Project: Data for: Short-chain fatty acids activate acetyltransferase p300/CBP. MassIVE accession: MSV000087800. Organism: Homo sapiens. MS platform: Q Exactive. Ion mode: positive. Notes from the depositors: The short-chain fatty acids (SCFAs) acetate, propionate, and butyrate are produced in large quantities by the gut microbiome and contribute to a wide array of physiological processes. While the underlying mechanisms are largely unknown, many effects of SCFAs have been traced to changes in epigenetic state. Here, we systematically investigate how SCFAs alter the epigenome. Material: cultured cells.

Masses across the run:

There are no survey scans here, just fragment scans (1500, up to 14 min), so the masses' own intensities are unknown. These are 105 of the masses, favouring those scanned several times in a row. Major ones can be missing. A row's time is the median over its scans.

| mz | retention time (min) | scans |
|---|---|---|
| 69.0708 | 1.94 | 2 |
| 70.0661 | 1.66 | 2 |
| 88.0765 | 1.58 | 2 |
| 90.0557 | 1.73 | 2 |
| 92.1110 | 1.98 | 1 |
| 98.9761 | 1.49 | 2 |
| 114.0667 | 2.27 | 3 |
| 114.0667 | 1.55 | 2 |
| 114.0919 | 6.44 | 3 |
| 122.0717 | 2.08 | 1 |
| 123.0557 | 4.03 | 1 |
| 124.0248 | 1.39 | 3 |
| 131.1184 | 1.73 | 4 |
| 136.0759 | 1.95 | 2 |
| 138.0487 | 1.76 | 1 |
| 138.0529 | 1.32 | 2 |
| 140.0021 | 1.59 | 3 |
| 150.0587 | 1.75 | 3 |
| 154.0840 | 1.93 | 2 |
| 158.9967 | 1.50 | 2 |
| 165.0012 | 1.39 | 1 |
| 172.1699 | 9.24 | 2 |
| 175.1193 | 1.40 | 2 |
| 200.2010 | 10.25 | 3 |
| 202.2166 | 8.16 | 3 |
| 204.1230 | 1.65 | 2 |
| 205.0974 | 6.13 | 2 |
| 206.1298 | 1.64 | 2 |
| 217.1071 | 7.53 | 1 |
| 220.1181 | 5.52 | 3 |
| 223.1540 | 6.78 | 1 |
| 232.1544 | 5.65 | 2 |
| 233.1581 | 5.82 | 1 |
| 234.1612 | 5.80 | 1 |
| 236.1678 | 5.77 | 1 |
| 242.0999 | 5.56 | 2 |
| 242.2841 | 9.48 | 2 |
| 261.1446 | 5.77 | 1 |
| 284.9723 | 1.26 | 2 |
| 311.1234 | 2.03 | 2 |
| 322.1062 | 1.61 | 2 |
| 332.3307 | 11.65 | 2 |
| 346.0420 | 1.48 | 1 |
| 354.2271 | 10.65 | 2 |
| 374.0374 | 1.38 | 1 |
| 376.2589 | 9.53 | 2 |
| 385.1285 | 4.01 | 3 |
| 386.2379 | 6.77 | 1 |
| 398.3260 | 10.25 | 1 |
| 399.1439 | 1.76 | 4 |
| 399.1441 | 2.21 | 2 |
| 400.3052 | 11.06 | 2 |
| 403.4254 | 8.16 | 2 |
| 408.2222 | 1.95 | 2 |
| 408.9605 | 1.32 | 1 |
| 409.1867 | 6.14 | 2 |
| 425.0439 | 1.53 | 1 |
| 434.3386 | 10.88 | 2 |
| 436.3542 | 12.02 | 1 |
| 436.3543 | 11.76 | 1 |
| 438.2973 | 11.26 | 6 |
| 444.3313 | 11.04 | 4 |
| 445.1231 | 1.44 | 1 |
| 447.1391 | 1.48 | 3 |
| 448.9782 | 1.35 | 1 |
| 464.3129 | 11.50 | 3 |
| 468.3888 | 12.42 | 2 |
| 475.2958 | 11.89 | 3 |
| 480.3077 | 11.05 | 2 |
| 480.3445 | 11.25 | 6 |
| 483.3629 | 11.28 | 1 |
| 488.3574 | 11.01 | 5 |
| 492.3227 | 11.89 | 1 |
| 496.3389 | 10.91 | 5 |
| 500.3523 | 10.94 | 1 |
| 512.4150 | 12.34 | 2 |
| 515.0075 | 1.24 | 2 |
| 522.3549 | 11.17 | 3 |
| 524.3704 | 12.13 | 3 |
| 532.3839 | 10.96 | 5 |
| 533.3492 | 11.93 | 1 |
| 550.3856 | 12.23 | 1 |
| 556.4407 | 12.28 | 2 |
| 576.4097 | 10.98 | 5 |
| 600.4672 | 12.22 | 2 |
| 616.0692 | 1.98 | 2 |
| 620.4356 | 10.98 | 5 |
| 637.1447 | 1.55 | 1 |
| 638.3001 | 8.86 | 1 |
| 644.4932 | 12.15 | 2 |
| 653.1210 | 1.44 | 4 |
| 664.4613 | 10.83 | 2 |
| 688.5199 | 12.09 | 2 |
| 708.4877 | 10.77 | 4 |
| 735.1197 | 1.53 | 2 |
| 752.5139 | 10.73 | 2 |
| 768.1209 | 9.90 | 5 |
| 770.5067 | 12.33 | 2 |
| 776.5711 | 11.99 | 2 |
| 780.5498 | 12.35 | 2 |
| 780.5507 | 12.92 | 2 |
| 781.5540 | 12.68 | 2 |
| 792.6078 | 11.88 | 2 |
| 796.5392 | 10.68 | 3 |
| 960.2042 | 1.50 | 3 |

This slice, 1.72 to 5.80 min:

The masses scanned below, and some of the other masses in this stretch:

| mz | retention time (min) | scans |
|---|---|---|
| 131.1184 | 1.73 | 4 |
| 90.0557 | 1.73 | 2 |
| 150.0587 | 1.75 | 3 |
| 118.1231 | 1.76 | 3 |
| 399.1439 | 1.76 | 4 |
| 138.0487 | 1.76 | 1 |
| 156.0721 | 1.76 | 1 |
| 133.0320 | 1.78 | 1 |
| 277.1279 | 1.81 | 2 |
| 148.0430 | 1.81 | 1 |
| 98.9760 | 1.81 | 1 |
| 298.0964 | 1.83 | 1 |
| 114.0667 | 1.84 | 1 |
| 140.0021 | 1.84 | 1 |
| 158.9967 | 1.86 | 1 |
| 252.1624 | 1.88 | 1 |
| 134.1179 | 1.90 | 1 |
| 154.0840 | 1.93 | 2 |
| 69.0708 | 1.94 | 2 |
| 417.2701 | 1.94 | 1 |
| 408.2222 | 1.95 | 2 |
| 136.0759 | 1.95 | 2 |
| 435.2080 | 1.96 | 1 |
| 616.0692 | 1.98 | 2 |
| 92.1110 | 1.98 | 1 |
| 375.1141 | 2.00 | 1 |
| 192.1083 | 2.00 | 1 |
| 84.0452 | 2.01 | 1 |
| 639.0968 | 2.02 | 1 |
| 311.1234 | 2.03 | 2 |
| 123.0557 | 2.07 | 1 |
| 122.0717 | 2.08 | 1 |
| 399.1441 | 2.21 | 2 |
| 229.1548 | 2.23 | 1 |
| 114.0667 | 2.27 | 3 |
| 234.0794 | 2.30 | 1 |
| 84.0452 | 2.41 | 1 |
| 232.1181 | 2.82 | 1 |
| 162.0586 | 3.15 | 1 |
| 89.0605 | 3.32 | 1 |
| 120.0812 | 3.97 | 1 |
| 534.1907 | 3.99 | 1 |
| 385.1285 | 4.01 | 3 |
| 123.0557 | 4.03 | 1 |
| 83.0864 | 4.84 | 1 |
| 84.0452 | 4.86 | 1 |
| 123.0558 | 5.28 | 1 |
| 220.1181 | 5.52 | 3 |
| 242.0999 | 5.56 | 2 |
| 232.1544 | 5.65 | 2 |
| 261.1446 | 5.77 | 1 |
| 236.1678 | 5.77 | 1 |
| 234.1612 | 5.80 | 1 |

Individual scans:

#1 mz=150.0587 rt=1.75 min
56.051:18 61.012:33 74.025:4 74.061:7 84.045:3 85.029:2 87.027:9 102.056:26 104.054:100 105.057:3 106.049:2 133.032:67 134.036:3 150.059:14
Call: Neutral losses: H3N (ammonia) to 133.032, CH2O2 (formic acid (or H2O + CO)) to 104.054. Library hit: Methionine; C5H11NO2S; [M+H]+; S(C)CCC(N)C(=O)O. (Organic acids and derivatives > Carboxylic acids and derivatives)

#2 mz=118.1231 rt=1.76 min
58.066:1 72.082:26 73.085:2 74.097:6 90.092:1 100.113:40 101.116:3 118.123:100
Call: Fragments: 100.113 C6H14N+, 74.097 C4H12N+, 72.082 C4H10N+. C6H16NO+; most likely C6H15NO as [M+H]+. No structure assigned. Estimated probability 0.98.
Structure candidates for C6H15NO [M+H]+, most likely first:
  N,N-Diethylethanolamine, CCN(CC)CCO: 0.37
  3-(ethylamino)butan-2-ol, CCNC(C)C(C)O: 0.07
  not listed: 0.56

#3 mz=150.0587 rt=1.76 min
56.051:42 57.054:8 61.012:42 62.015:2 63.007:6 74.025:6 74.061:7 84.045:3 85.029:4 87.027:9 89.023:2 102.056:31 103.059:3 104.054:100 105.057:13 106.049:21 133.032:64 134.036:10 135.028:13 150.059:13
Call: Neutral losses: H3N (ammonia) to 133.032, CH2O2 (formic acid (or H2O + CO)) to 104.054. Level 2: Methionine | C5H11NO2S | [M+H]+ | CSCCC(N)C(=O)O. (Organic acids and derivatives > Carboxylic acids and derivatives)

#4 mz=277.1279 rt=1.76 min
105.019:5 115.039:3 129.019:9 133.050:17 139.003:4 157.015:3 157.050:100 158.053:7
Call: Assigned ions: 157.050 C7H9O4+, 133.050 C5H9O4+, 129.019 C5H5O4+, 105.019 C3H5O4+. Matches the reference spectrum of Triethyl citrate. Formula C12H20O7, ion [M+H]+, structure CCOC(=O)CC(O)(CC(=O)OCC)C(=O)OCC. Compound class: Carboxylic acids and derivatives.

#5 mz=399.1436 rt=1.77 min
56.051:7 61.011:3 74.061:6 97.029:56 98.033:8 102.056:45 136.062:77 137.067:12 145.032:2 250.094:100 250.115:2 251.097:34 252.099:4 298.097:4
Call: Marker ions: 136.062 protonated adenine. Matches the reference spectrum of S-adenosyl-L-methionine. Formula C15H22N6O5S, ion [M+H]+, structure C[S+](CCC(N)C(=O)[O-])CC1OC(n2cnc3c(N)ncnc32)C(O)C1O. Class: Nucleosides, nucleotides, and analogues / 5-deoxyribonucleosides.

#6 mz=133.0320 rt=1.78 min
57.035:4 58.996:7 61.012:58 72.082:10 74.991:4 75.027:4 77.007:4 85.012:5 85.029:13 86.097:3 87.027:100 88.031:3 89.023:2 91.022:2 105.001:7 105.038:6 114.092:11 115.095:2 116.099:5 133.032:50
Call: Elutes with scan 1, and the two masses fit one molecule, C5H11NO2S, as [M+H]+ there and [M+H-NH3]+ here. That would make the ion C5H9O2S+.
Structure candidates for C5H8O2S [M+H]+, most likely first:
  3-methylsulfanyloxolan-2-one, CSC1CCOC1=O: 0.42
  not listed: 0.58

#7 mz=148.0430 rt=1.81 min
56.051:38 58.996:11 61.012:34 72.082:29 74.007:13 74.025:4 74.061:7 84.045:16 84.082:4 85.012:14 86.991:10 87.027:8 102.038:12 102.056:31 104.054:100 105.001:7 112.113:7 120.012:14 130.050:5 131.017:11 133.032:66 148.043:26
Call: Fragment formulas: 104.054 C4H10NS+, 102.056 C4H8NO2+, 84.045 C4H6NO+, 72.082 C4H10N+, 61.012 C2H5S+, 56.051 C3H6N+. Ion formula probably C5H10NO2S+. Estimated probability 0.52.

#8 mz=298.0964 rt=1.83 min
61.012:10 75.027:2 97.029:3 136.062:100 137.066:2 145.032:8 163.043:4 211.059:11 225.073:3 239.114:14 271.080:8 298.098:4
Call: Neutral formula C11H15N5O3S ([M+H]+); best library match 5'-methylthioadenosine, SMILES Nc1ncnc2c1ncn2C1OC(CSC)C(O)C1O. A positional isomer or stereoisomer could give the same spectrum. Belongs to Nucleosides, nucleotides, and analogues / 5-deoxyribonucleosides.

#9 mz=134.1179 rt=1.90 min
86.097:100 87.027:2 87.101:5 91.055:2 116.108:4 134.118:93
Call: Assigned ions: 116.108 C6H14NO+, 86.097 C5H12N+. The ion is C6H16NO2+. Estimated probability 1.00. Class: Organonitrogen compounds.

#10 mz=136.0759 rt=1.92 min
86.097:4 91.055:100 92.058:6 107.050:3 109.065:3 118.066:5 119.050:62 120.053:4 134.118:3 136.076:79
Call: Assigned ions: 119.050 C8H7O+, 118.066 C8H8N+, 91.055 C7H7+. The ion is C8H10NO+. Possibly formed in the source. Estimated probability 1.00.

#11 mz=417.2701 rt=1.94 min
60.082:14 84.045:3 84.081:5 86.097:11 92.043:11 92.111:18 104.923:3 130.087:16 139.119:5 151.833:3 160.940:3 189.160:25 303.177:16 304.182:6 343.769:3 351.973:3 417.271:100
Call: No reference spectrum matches. No formula scored well. By mass alone: 86.097 C5H12N+, 84.081 C5H10N+, 84.045 C4H6NO+, 60.082 C3H10N+.

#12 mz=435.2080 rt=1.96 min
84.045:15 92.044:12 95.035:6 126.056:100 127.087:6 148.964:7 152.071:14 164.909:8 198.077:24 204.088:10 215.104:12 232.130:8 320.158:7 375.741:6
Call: Fragment formulas: 215.104 C9H15N2O4+, 204.088 C8H14NO5+, 198.077 C9H12NO4+, 152.071 C8H10NO2+, 126.056 C6H8NO2+, 84.045 C4H6NO+. C17H31N4O9+; most likely C17H30N4O9 as [M+H]+. No structure assigned. Estimated probability 0.93.
Structure candidates for C17H30N4O9 [M+H]+, most likely first:
  CC(=O)NC1C(NC(=O)CC(N)C(=O)NC(C(=O)O)C(C)C)OC(CO)C(O)C1O (in silico): 0.19
  not listed: 0.81

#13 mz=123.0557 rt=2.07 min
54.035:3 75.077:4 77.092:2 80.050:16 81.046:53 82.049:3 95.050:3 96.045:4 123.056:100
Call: Assigned product ions: 96.045 C5H6NO+, 81.046 C4H5N2+, 80.050 C5H6N+, 54.035 C3H4N+. C6H7N2O+; most likely C6H6N2O as [M+H]+. No structure assigned. Estimated probability 1.00.
Structure candidates for C6H6N2O [M+H]+, most likely first:
  Nicotinamide, NC(=O)c1cccnc1: 0.39
  not listed: 0.61

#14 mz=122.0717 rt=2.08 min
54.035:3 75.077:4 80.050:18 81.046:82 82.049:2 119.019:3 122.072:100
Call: Peaks explained: 81.046 C4H5N2+, 80.050 C5H6N+. The ion is C6H8N3+. Estimated probability 1.00.

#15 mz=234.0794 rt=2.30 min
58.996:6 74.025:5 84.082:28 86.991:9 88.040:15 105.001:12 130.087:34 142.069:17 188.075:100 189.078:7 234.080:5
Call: Assigned product ions: 188.075 C8H14NO2S+, 142.069 C7H12NS+, 130.087 C6H12NO2+, 84.082 C5H10N+. C9H16NO4S+; most likely C9H15NO4S as [M+H]+. No structure assigned. Estimated probability 1.00. Class: Carboxylic acids and derivatives.
Structure candidates for C9H15NO4S [M+H]+, most likely first:
  CC(C)CC1(C(=O)O)NC(C(=O)O)CS1 (in silico): 0.16
  not listed: 0.84

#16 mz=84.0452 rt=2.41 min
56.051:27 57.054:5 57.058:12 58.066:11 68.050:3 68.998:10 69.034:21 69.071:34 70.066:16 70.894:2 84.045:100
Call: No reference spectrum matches. No formula scored well. Neutral losses: CO to 56.051. By mass alone: 69.034 C4H5O+, 68.050 C4H6N+, 56.051 C3H6N+.

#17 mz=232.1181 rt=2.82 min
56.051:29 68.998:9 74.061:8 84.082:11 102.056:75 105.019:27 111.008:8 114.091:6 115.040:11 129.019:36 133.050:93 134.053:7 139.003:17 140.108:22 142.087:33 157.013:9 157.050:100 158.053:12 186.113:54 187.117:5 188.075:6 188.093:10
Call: Fragments: 186.113 C9H16NO3+, 157.050 C7H9O4+, 142.087 C7H12NO2+, 133.050 C5H9O4+, 129.019 C5H5O4+, 102.056 C4H8NO2+. C10H18NO5+; most likely C10H17NO5 as [M+H]+. No structure assigned. Estimated probability 0.82. Class: Carboxylic acids and derivatives.

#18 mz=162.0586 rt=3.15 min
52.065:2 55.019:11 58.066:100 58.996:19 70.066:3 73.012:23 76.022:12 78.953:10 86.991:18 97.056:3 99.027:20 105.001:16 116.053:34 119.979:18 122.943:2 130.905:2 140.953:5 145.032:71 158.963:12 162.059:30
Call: Fragment formulas: 145.032 C6H9O2S+, 116.053 C5H10NS+, 99.027 C5H7S+, 73.012 C3H5S+, 58.996 C2H3S+, 58.066 C3H8N+. C6H12NO2S+; most likely C6H11NO2S as [M+H]+. No structure assigned. Estimated probability 0.83. Class: Carboxylic acids and derivatives.
Structure candidates for C6H11NO2S [M+H]+, most likely first:
  6-methylthiomorpholine-3-carboxylic acid, CC1CNC(C(=O)O)CS1: 0.15
  5-methylthiomorpholine-3-carboxylic acid, CC1CSCC(C(=O)O)N1: 0.15
  2-ethyl-1,3-thiazolidine-4-carboxylic acid, CCC1NC(C(=O)O)CS1: 0.05
  S-allyl-L-cysteine, C=CCSCC(N)C(=O)O: 0.05
  CC1(C)NC(C(=O)O)CS1: 0.04
  not listed: 0.56

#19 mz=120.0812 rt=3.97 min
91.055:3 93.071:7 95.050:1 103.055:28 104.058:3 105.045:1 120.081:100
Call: Fragments: 103.055 C8H7+, 93.071 C7H9+, 91.055 C7H7+. The ion is C8H10N+. Estimated probability 1.00.

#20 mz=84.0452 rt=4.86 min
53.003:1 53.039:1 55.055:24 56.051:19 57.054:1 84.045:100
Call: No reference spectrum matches. No formula scored well. Neutral losses: CO to 56.051. By mass alone: 56.051 C3H6N+, 53.039 C4H5+.

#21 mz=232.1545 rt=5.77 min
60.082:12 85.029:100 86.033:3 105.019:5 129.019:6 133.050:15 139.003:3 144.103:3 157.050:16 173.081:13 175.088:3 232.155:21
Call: Assigned ions: 133.050 C5H9O4+, 85.029 C4H5O2+. Lipid: CAR 4:0 (C11H21NO4, [M+H]+).

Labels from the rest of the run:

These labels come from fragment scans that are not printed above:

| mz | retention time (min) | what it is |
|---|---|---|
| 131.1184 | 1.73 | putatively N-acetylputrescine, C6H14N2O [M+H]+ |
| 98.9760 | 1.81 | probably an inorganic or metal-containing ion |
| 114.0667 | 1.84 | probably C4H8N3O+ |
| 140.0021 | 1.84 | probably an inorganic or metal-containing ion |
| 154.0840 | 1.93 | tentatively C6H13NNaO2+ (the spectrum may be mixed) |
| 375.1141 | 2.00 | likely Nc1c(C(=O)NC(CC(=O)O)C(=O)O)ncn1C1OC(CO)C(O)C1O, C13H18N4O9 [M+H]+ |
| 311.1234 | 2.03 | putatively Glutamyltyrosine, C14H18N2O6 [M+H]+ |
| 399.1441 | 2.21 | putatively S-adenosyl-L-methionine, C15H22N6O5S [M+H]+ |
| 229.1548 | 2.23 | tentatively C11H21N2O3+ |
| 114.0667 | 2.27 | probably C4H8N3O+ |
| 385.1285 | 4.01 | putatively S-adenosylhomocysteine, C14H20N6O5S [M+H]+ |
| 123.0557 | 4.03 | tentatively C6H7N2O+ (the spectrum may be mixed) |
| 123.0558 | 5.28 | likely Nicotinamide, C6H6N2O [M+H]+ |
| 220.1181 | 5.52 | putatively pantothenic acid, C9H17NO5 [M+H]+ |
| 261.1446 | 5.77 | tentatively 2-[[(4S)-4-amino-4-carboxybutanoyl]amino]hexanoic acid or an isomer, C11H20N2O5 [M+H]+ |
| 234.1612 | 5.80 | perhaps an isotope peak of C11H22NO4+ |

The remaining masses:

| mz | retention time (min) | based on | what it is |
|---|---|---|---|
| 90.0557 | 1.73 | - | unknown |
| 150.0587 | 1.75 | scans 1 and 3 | putatively Methionine, C5H11NO2S [M+H]+ |
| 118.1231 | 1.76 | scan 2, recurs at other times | probably C6H15NO [M+H]+ (perhaps background, or a peak's tail) |
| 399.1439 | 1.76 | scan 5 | putatively S-adenosyl-L-methionine, C15H22N6O5S [M+H]+ |
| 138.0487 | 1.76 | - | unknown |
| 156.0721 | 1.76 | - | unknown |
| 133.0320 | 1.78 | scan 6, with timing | probably [M+H-NH3]+ of the molecule that gives 150.0587 (putatively Methionine) |
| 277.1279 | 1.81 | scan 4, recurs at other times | putatively Triethyl citrate, C12H20O7 [M+H]+, usually a lab contaminant (perhaps background, or a peak's tail) |
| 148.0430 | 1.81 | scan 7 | tentatively C5H10NO2S+ |
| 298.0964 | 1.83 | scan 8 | putatively 5'-methylthioadenosine, C11H15N5O3S [M+H]+ |
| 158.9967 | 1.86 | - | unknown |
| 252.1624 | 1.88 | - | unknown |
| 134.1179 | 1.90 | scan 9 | C6H16NO2+ |
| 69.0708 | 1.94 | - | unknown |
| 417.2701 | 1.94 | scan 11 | unknown |
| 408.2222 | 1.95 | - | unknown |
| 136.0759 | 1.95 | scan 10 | C8H10NO+ |
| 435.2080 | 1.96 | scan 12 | probably C17H30N4O9 [M+H]+ |
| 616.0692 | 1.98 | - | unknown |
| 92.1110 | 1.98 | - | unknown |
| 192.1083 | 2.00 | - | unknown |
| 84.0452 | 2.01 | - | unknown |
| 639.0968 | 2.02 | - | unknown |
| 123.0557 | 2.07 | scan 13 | probably C6H6N2O [M+H]+ |
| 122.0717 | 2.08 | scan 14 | C6H8N3+ |
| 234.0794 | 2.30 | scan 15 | probably C9H15NO4S [M+H]+ |
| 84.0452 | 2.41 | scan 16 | unknown |
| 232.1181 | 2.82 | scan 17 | probably C10H17NO5 [M+H]+ |
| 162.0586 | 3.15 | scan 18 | probably C6H11NO2S [M+H]+ |
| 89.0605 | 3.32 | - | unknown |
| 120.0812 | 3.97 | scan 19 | C8H10N+ |
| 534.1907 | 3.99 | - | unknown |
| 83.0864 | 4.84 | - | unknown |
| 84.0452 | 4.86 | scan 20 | unknown |
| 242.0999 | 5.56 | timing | probably [M+Na]+ of the molecule that gives 220.1181 (putatively pantothenic acid) |
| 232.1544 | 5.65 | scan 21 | CAR 4:0, C11H21NO4 [M+H]+ |
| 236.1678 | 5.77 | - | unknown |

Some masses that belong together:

- At 1.75 min, 2 masses probably come from one molecule, putatively Methionine (C5H11NO2S): 150.0587 [M+H]+ and 133.0320 [M+H-NH3]+.
- At 5.52 min, 2 masses probably come from one molecule, putatively pantothenic acid (C9H17NO5): 220.1181 [M+H]+ and 242.0999 [M+Na]+.